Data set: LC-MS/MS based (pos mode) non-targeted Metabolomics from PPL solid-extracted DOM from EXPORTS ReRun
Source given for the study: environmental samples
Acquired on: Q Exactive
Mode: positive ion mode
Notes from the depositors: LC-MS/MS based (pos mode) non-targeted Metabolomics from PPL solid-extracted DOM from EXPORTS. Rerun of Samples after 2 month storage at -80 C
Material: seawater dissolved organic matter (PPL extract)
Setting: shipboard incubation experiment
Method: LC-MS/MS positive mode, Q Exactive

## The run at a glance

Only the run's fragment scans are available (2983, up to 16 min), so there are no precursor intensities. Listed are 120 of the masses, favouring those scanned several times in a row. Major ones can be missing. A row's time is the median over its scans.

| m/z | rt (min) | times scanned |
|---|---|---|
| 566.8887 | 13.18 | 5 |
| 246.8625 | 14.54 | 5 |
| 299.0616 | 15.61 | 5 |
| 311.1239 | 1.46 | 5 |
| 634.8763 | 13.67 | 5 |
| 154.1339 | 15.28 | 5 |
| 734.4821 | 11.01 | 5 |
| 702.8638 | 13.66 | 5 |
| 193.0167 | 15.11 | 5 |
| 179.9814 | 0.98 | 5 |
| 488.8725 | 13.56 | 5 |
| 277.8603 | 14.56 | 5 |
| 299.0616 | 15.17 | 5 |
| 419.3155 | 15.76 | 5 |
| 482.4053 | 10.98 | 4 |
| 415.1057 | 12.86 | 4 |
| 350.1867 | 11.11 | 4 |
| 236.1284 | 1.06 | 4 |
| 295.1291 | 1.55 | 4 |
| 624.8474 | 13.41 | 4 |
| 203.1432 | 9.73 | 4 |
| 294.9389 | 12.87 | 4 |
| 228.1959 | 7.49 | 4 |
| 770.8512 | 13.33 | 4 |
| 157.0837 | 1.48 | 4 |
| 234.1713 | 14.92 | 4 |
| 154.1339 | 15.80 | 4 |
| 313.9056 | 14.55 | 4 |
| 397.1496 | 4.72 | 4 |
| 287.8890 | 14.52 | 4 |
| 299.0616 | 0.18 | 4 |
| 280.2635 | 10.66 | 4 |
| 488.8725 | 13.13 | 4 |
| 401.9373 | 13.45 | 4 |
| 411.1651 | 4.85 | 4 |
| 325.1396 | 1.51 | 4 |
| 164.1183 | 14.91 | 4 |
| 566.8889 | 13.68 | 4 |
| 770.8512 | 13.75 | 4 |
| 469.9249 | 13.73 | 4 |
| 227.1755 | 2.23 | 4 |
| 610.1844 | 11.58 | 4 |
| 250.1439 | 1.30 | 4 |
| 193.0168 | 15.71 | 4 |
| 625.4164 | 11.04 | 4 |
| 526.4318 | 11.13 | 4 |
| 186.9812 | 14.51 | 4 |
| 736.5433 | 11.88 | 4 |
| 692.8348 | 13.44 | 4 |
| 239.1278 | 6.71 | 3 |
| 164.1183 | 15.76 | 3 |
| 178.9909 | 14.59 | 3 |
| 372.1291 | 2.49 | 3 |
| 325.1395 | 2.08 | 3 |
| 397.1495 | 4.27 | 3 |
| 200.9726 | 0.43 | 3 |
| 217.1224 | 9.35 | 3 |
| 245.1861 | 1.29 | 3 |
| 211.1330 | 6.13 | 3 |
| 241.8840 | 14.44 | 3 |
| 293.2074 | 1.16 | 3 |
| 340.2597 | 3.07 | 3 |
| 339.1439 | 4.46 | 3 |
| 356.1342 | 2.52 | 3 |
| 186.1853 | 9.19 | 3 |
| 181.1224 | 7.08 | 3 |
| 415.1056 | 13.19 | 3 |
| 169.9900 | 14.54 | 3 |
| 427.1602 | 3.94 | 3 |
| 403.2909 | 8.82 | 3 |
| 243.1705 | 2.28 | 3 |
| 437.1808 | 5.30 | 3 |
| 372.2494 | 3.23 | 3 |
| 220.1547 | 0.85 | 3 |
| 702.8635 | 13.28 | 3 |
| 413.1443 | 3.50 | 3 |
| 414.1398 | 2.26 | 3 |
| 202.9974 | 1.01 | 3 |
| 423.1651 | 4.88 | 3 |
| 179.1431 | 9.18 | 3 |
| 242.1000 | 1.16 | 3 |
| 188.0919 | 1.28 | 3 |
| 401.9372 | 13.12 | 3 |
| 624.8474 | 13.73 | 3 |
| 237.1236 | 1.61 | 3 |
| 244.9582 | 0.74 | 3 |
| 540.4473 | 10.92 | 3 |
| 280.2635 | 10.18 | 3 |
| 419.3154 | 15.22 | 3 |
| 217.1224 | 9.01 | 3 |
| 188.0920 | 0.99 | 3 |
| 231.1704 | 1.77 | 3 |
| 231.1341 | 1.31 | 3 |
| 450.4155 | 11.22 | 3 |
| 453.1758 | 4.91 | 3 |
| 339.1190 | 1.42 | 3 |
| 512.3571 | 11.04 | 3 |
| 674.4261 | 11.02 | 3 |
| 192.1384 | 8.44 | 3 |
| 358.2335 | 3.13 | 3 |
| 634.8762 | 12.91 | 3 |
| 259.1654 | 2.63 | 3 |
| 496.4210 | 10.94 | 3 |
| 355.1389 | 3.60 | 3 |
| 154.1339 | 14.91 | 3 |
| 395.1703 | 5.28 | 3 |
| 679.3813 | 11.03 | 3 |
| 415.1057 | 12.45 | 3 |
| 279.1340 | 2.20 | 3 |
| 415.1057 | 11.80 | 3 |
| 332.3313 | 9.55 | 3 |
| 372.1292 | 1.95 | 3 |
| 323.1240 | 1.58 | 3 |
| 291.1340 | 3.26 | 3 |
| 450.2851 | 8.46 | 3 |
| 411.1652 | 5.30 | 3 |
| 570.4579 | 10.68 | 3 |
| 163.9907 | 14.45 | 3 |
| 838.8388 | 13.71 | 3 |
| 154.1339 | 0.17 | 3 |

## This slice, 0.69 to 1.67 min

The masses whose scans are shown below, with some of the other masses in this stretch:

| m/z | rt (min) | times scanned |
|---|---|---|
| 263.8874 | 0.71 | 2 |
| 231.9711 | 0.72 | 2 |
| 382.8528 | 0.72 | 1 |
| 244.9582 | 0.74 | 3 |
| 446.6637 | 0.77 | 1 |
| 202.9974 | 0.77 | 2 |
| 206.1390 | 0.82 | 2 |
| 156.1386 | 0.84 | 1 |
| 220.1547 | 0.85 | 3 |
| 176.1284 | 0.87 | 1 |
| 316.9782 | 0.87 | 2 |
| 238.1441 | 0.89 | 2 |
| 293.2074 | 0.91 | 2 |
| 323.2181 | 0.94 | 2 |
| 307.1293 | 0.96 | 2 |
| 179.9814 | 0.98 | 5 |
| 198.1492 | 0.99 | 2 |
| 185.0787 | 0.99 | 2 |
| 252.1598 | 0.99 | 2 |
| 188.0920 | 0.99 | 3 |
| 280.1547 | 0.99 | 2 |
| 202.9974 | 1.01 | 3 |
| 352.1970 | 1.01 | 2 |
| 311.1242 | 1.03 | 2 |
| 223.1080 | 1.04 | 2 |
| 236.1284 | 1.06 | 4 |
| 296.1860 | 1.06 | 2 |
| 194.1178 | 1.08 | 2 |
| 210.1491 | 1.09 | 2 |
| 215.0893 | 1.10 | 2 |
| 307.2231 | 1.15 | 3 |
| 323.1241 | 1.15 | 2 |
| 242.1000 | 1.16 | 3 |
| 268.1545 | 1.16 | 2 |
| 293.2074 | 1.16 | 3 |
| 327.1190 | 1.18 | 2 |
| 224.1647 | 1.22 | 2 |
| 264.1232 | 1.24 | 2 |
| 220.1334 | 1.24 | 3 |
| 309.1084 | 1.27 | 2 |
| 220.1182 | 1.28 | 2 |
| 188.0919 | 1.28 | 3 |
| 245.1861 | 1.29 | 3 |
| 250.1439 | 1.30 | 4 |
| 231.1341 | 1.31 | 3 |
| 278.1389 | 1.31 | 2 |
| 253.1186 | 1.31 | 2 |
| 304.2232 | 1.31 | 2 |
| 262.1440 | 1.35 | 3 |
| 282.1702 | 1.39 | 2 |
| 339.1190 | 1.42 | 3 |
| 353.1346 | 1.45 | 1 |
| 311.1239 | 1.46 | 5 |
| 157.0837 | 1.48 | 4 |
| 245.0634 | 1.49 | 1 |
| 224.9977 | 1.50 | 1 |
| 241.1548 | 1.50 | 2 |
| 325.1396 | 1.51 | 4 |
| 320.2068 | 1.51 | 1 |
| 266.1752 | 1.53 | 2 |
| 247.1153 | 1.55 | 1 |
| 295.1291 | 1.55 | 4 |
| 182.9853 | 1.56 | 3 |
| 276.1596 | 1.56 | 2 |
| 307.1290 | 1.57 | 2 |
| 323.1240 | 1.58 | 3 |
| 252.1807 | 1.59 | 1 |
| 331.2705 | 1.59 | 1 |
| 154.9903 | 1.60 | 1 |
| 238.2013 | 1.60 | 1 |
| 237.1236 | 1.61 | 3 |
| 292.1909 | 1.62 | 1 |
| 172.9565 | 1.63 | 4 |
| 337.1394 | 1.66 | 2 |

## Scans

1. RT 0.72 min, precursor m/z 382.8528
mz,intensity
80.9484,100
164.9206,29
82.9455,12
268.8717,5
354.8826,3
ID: Reads as inorganic or metal-containing ion.

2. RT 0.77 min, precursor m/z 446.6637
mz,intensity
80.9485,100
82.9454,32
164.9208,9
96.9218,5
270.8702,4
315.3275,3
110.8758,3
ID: Reads as inorganic or metal-containing ion.

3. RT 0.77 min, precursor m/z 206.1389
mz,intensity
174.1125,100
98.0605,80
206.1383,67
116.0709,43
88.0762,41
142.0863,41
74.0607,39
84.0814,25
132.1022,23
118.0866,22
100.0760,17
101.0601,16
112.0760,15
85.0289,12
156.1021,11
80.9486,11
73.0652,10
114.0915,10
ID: C9H20NO4+; most likely C9H19NO4 as [M+H]+. No structure assigned.
Peak formulas, by exact mass: 206.1383 precursor; 174.1125 C8H16NO3+ (CH4O lost); 156.1021 C8H14NO2+; 142.0863 C7H12NO2+; 132.1022 C6H14NO2+ (C3H6O2 lost); 118.0866 C5H12NO2+ (C4H8O2 lost); 116.0709 C5H10NO2+ (C4H10O2 lost); 114.0915 C6H12NO+ (C3H8O3 lost); 112.0760 C6H10NO+; 101.0601 C5H9O2+; 100.0760 C5H10NO+; 98.0605 C5H8NO+; 88.0762 C4H10NO+; 85.0289 C4H5O2+; 84.0814 C5H10N+; 74.0607 C3H8NO+; 73.0652 C4H9O+
Chance of each structure for C9H19NO4 [M+H]+: 4-(dimethylamino)-2-methoxy-6-methyloxane-3,5-diol, COC1OC(C)C(O)C(N(C)C)C1O: 18%; not listed: 82%

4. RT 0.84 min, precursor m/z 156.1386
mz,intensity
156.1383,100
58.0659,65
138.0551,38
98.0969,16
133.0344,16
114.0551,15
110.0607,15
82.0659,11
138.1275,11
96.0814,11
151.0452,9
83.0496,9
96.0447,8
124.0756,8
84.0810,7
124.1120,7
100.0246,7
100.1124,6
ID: Tentative composition C9H18NO+.
Peak formulas, by exact mass: 156.1383 precursor; 138.1275 C9H16N+ (H2O lost); 124.1120 C8H14N+ (CH4O lost); 100.1124 C6H14N+ (C3H4O lost); 98.0969 C6H12N+ (C3H6O lost); 96.0814 C6H10N+ (C3H8O lost); 84.0810 C5H10N+ (C4H8O lost); 83.0496 C5H7O+ (C4H11N lost); 82.0659 C5H8N+ (C4H10O lost); 58.0659 C3H8N+ (C6H10O lost)

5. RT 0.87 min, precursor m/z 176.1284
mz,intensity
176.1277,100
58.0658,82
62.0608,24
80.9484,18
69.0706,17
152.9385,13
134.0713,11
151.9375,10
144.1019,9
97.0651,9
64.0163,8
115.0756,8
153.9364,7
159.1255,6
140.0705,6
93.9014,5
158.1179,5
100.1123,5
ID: C8H18NO3+; most likely C8H17NO3 as [M+H]+. No structure assigned.
Peak formulas, by exact mass: 176.1277 precursor; 158.1179 C8H16NO2+ (H2O lost); 144.1019 C7H14NO2+ (CH4O lost); 115.0756 C6H11O2+ (C2H7NO lost); 100.1123 C6H14N+ (C2H4O3 lost); 97.0651 C6H9O+; 69.0706 C5H9+; 62.0608 C2H8NO+; 58.0658 C3H8N+
Chance of each structure for C8H17NO3 [M+H]+: C[N+](C)([O-])CCCCCC(=O)O (in silico): 13%; not listed: 87%

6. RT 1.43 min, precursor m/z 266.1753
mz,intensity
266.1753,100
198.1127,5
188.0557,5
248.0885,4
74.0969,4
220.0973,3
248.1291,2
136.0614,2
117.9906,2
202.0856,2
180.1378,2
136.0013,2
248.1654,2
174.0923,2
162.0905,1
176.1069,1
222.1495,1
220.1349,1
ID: Tentative composition C15H24NO3+.

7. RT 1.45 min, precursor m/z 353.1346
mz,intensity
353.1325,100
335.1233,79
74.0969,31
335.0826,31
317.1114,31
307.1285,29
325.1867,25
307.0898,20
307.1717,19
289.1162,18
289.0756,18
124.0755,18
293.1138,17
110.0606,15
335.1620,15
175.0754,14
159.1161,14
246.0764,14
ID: Precursor loses CH2O2 to 307.1285, C2H4O2 to 293.1138. By mass alone: 124.0755 C7H10NO+, 110.0606 C6H8NO+, 74.0969 C4H12N+.

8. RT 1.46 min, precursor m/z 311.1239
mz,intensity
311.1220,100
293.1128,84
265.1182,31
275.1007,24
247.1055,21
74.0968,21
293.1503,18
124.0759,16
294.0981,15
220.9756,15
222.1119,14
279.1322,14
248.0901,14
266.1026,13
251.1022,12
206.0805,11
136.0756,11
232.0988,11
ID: Precursor loses NH3 to 294.0981, H2O to 293.1128, CH3NO to 266.1026, CH2O2 to 265.1182. By mass alone: 136.0756 C8H10NO+, 124.0759 C7H10NO+, 74.0968 C4H12N+.

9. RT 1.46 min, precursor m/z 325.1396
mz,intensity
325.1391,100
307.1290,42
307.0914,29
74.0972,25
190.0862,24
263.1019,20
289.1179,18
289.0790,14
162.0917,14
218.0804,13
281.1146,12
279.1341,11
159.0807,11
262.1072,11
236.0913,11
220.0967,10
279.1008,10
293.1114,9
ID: C15H21N2O6+; most likely C15H20N2O6 as [M+H]+. No structure assigned.
Peak formulas, by exact mass: 325.1391 precursor; 307.1290 C15H19N2O5+ (H2O lost); 281.1146 C13H17N2O5+ (C2H4O lost); 279.1341 C14H19N2O4+ (CH2O2 lost); 262.1072 C14H16NO4+ (CH5NO2 lost); 236.0913 C12H14NO4+ (C3H7NO2 lost); 220.0967 C12H14NO3+; 190.0862 C11H12NO2+; 162.0917 C10H12NO+; 159.0807 C11H11O+; 74.0972 C4H12N+

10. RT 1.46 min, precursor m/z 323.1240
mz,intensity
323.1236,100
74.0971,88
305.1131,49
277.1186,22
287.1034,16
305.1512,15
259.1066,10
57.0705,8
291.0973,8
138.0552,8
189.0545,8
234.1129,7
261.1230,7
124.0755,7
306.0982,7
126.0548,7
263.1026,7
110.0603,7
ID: Tentative composition C15H19N2O6+.
Peak formulas, by exact mass: 323.1236 precursor; 306.0982 C15H16NO6+ (NH3 lost); 305.1131 C15H17N2O5+ (H2O lost); 291.0973 C14H15N2O5+ (CH4O lost); 287.1034 C15H15N2O4+ (2 H2O lost); 277.1186 C14H17N2O4+ (CH2O2 lost); 263.1026 C13H15N2O4+ (C2H4O2 lost); 261.1230 C14H17N2O3+ (CH2O3 lost); 259.1066 C11H17NO6+•; 234.1129 C13H16NO3+ (C2H3NO3 lost); 189.0545 C11H9O3+; 138.0552 C7H8NO2+; 126.0548 C6H8NO2+; 124.0755 C7H10NO+; 110.0603 C6H8NO+; 74.0971 C4H12N+; 57.0705 C4H9+

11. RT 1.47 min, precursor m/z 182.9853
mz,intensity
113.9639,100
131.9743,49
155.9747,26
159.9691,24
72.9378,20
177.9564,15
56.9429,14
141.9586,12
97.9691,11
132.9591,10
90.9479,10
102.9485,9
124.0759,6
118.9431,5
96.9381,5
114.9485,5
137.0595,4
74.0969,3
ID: Reads as inorganic or metal-containing ion.

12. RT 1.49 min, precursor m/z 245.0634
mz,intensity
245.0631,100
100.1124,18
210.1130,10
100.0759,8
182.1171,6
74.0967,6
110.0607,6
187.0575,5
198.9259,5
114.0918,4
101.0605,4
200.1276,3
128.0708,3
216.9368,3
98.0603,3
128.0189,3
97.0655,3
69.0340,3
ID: By mass alone: 110.0607 C6H8NO+, 98.0603 C5H8NO+, 69.0340 C4H5O+.

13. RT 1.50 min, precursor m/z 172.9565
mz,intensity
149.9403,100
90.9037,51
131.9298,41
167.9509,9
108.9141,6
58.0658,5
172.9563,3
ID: Reads as inorganic or metal-containing ion.

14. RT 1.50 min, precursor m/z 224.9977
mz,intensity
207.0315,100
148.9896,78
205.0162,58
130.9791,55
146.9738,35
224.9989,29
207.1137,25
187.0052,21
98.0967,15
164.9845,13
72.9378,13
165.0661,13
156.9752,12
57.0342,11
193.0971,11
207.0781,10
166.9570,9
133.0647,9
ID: Likely iron adduct ion: FeC6H14O3Cl+. This scan alone may not settle the call.

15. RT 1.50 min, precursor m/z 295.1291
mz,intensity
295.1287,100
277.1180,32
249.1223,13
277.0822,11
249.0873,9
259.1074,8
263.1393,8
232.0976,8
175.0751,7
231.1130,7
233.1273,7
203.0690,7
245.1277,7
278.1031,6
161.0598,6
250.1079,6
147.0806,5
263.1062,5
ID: C14H19N2O5+; most likely C14H18N2O5 as [M+H]+. No structure assigned.
Peak formulas, by exact mass: 295.1287 precursor; 278.1031 C14H16NO5+ (NH3 lost); 277.1180 C14H17N2O4+ (H2O lost); 259.1074 C14H15N2O3+ (2 H2O lost); 250.1079 C13H16NO4+ (CH3NO lost); 249.0873 C12H13N2O4+ (C2H6O lost); 232.0976 C13H14NO3+ (CH5NO2 lost); 231.1130 C13H15N2O2+ (CH2O2 + H2O lost); 175.0751 C11H11O2+; 161.0598 C10H9O2+; 147.0806 C10H11O+

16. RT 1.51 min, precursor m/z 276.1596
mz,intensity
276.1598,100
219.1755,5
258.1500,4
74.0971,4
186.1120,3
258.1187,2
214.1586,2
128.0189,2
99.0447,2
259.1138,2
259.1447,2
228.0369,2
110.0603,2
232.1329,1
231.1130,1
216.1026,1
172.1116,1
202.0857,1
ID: Tentative composition C16H22NO3+.
Peak formulas, by exact mass: 276.1598 precursor; 258.1500 C16H20NO2+ (H2O lost); 232.1329 C14H18NO2+ (C2H4O lost); 216.1026 C13H14NO2+ (C3H8O lost); 214.1586 C15H20N+ (CH2O3 lost); 202.0857 C12H12NO2+ (C4H10O lost); 186.1120 C9H16NO3+ (C7H6 lost); 172.1116 C12H14N+; 110.0603 C6H8NO+; 99.0447 C5H7O2+; 74.0971 C4H12N+

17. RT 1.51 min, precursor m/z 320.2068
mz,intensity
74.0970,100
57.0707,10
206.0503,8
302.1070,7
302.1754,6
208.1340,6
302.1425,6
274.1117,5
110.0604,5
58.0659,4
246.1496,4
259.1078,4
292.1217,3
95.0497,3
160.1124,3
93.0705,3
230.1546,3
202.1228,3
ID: Tentative composition C15H30NO6+. This ion alone may not settle the call.
Peak formulas, by exact mass: 208.1340 C12H18NO2+; 110.0604 C6H8NO+; 74.0970 C4H12N+; 58.0659 C3H8N+; 57.0707 C4H9+

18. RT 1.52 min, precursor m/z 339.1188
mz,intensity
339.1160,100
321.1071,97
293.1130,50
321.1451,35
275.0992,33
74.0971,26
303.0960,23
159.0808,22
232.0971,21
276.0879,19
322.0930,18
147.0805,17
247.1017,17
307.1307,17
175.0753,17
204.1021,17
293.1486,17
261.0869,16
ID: C15H19N2O7+; most likely C15H18N2O7 as [M+H]+. No structure assigned.
Peak formulas, by exact mass: 339.1160 precursor; 322.0930 C15H16NO7+ (NH3 lost); 293.1130 C14H17N2O5+ (CH2O2 lost); 276.0879 C14H14NO5+ (CH5NO2 lost); 261.0869 C13H13N2O4+ (C2H6O3 lost); 232.0971 C13H14NO3+; 204.1021 C12H14NO2+; 175.0753 C11H11O2+; 159.0808 C11H11O+; 147.0805 C10H11O+; 74.0971 C4H12N+

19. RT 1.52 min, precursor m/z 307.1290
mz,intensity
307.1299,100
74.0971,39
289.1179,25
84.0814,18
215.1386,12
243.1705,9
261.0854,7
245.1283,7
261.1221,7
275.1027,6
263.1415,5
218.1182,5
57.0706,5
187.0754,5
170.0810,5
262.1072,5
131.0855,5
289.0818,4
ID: Elutes with scan 9, and the two masses fit one molecule, C15H20N2O6, as [M+H]+ there and [M+H-H2O]+ here. So this ion is probably C15H19N2O5+.
Peak formulas, by exact mass: 307.1299 precursor; 275.1027 C14H15N2O4+ (CH4O lost); 262.1072 C14H16NO4+ (CH3NO lost); 245.1283 C14H17N2O2+ (CH2O3 lost); 218.1182 C13H16NO2+ (C2H3NO3 lost); 187.0754 C12H11O2+; 170.0810 C8H12NO3+; 131.0855 C10H11+; 84.0814 C5H10N+; 74.0971 C4H12N+; 57.0706 C4H9+

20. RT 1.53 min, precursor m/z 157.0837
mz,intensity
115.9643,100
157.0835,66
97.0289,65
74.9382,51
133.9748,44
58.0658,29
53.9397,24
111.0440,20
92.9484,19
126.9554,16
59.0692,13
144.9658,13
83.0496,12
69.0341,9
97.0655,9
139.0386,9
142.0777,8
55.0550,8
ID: By mass alone: 111.0440 C6H7O2+, 97.0289 C5H5O2+, 83.0496 C5H7O+.

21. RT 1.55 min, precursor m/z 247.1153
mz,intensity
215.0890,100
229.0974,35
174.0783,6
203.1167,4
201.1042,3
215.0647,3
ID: Precursor loses CH4O to 215.0890.

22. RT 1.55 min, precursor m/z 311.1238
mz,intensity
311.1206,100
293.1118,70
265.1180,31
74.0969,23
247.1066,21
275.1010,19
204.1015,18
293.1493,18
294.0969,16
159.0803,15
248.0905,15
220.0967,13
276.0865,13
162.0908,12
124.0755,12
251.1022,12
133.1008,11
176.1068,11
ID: Precursor loses NH3 to 294.0969, H2O + NH3 to 276.0865, CH2O2 to 265.1180, C2H4O2 to 251.1022. By mass alone: 159.0803 C11H11O+, 124.0755 C7H10NO+, 74.0969 C4H12N+.

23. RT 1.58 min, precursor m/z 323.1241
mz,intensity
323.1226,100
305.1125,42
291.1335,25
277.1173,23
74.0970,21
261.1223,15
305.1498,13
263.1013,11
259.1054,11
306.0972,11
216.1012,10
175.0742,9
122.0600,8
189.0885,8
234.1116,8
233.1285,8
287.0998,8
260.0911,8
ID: Tentative composition C15H19N2O6+.

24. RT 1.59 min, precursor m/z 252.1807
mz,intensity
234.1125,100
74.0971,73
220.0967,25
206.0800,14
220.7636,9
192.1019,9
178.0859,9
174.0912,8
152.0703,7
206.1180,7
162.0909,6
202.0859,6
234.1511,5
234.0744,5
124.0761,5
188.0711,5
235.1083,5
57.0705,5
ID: By mass alone: 74.0971 C4H12N+.

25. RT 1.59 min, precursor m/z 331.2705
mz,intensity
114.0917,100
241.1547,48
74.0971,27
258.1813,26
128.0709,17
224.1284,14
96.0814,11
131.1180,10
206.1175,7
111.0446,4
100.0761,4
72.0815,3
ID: Tentative composition C16H35N4O3+. This ion alone may not settle the call.
Peak formulas, by exact mass: 258.1813 C12H24N3O3+ (C4H11N lost); 131.1180 C6H15N2O+; 128.0709 C6H10NO2+; 114.0917 C6H12NO+; 96.0814 C6H10N+; 74.0971 C4H12N+

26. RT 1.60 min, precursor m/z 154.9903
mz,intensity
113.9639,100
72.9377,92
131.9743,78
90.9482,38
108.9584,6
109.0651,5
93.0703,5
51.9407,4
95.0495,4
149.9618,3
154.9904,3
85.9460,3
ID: Reads as inorganic or metal-containing ion.

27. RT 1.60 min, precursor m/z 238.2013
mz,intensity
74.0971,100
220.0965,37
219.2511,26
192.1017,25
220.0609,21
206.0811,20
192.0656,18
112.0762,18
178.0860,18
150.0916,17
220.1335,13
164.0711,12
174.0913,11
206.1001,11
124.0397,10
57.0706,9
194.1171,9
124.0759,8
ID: By mass alone: 74.0971 C4H12N+.

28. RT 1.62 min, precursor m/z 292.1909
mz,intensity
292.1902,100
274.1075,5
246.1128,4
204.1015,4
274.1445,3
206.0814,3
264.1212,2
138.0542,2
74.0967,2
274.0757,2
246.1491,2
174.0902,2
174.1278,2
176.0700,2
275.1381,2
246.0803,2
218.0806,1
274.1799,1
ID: The ion is C17H26NO3+. This scan alone may not settle the call.

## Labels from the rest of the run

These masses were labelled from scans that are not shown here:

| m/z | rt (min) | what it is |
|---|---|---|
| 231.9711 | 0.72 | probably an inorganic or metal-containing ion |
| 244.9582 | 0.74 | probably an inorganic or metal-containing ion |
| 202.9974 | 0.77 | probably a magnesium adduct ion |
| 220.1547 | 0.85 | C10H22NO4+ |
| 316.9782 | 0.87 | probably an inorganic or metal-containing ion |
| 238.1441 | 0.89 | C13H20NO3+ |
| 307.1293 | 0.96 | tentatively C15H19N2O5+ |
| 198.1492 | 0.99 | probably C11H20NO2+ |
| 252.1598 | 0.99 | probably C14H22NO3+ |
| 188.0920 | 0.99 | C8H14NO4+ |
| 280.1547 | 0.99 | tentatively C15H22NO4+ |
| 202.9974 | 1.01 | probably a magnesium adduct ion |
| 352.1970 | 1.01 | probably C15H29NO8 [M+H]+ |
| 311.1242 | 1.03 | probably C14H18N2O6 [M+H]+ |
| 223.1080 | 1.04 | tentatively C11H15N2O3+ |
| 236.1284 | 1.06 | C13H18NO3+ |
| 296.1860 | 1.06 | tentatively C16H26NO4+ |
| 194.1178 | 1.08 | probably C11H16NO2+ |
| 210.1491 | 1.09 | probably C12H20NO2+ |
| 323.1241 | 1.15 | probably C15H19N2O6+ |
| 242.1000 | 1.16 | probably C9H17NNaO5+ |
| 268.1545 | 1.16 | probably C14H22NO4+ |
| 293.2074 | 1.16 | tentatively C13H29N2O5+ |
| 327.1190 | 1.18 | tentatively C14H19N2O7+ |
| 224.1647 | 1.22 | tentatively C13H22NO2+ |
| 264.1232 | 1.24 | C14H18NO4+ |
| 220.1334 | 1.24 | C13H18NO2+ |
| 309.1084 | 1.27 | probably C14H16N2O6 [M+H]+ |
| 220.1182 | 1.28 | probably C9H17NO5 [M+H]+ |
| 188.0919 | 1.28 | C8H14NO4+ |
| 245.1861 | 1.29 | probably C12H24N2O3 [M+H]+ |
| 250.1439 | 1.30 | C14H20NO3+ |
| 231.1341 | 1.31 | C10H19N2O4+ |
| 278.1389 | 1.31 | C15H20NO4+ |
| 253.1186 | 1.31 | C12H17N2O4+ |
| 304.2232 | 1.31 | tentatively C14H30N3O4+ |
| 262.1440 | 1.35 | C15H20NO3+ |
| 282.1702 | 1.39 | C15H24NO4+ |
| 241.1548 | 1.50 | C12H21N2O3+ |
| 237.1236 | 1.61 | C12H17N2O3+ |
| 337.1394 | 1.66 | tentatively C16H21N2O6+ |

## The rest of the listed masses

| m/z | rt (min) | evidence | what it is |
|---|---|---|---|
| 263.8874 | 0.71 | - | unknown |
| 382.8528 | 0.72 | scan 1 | probably an inorganic or metal-containing ion |
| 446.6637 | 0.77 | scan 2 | probably an inorganic or metal-containing ion |
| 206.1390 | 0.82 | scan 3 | probably C9H19NO4 [M+H]+ |
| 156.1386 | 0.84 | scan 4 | tentatively C9H18NO+ |
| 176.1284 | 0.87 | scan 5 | probably C8H17NO3 [M+H]+ |
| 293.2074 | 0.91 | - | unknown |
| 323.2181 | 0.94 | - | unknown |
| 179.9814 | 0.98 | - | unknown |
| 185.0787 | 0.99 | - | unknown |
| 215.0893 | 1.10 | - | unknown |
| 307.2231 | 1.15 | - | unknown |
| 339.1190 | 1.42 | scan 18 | probably C15H18N2O7 [M+H]+ |
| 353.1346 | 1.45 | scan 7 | unknown |
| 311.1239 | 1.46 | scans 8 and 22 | unknown |
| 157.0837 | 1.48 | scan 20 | unknown |
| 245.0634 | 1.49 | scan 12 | unknown |
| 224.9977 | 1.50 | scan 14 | probably an iron adduct ion |
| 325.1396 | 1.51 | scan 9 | probably C15H20N2O6 [M+H]+ |
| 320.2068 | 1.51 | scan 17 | tentatively C15H30NO6+ |
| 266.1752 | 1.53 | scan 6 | tentatively C15H24NO3+ |
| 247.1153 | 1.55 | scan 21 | unknown |
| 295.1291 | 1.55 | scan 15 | probably C14H18N2O5 [M+H]+ |
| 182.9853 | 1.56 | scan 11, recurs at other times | probably an inorganic or metal-containing ion (perhaps background, or a peak's tail) |
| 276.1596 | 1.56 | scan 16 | tentatively C16H22NO3+ |
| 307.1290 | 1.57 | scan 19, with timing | probably [M+H-H2O]+ of the molecule that gives 325.1396 (C15H20N2O6) |
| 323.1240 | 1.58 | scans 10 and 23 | tentatively C15H19N2O6+ |
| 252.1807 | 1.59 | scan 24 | unknown |
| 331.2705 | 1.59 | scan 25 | tentatively C16H35N4O3+ |
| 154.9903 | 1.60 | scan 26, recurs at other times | probably an inorganic or metal-containing ion (perhaps background, or a peak's tail) |
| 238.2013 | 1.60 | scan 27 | unknown |
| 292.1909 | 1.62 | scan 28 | probably C17H26NO3+ |
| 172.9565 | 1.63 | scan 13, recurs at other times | probably an inorganic or metal-containing ion (perhaps background, or a peak's tail) |

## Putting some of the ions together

- At 1.51 min, 2 masses probably come from one molecule, C15H20N2O6: 325.1396 [M+H]+ and 307.1290 [M+H-H2O]+.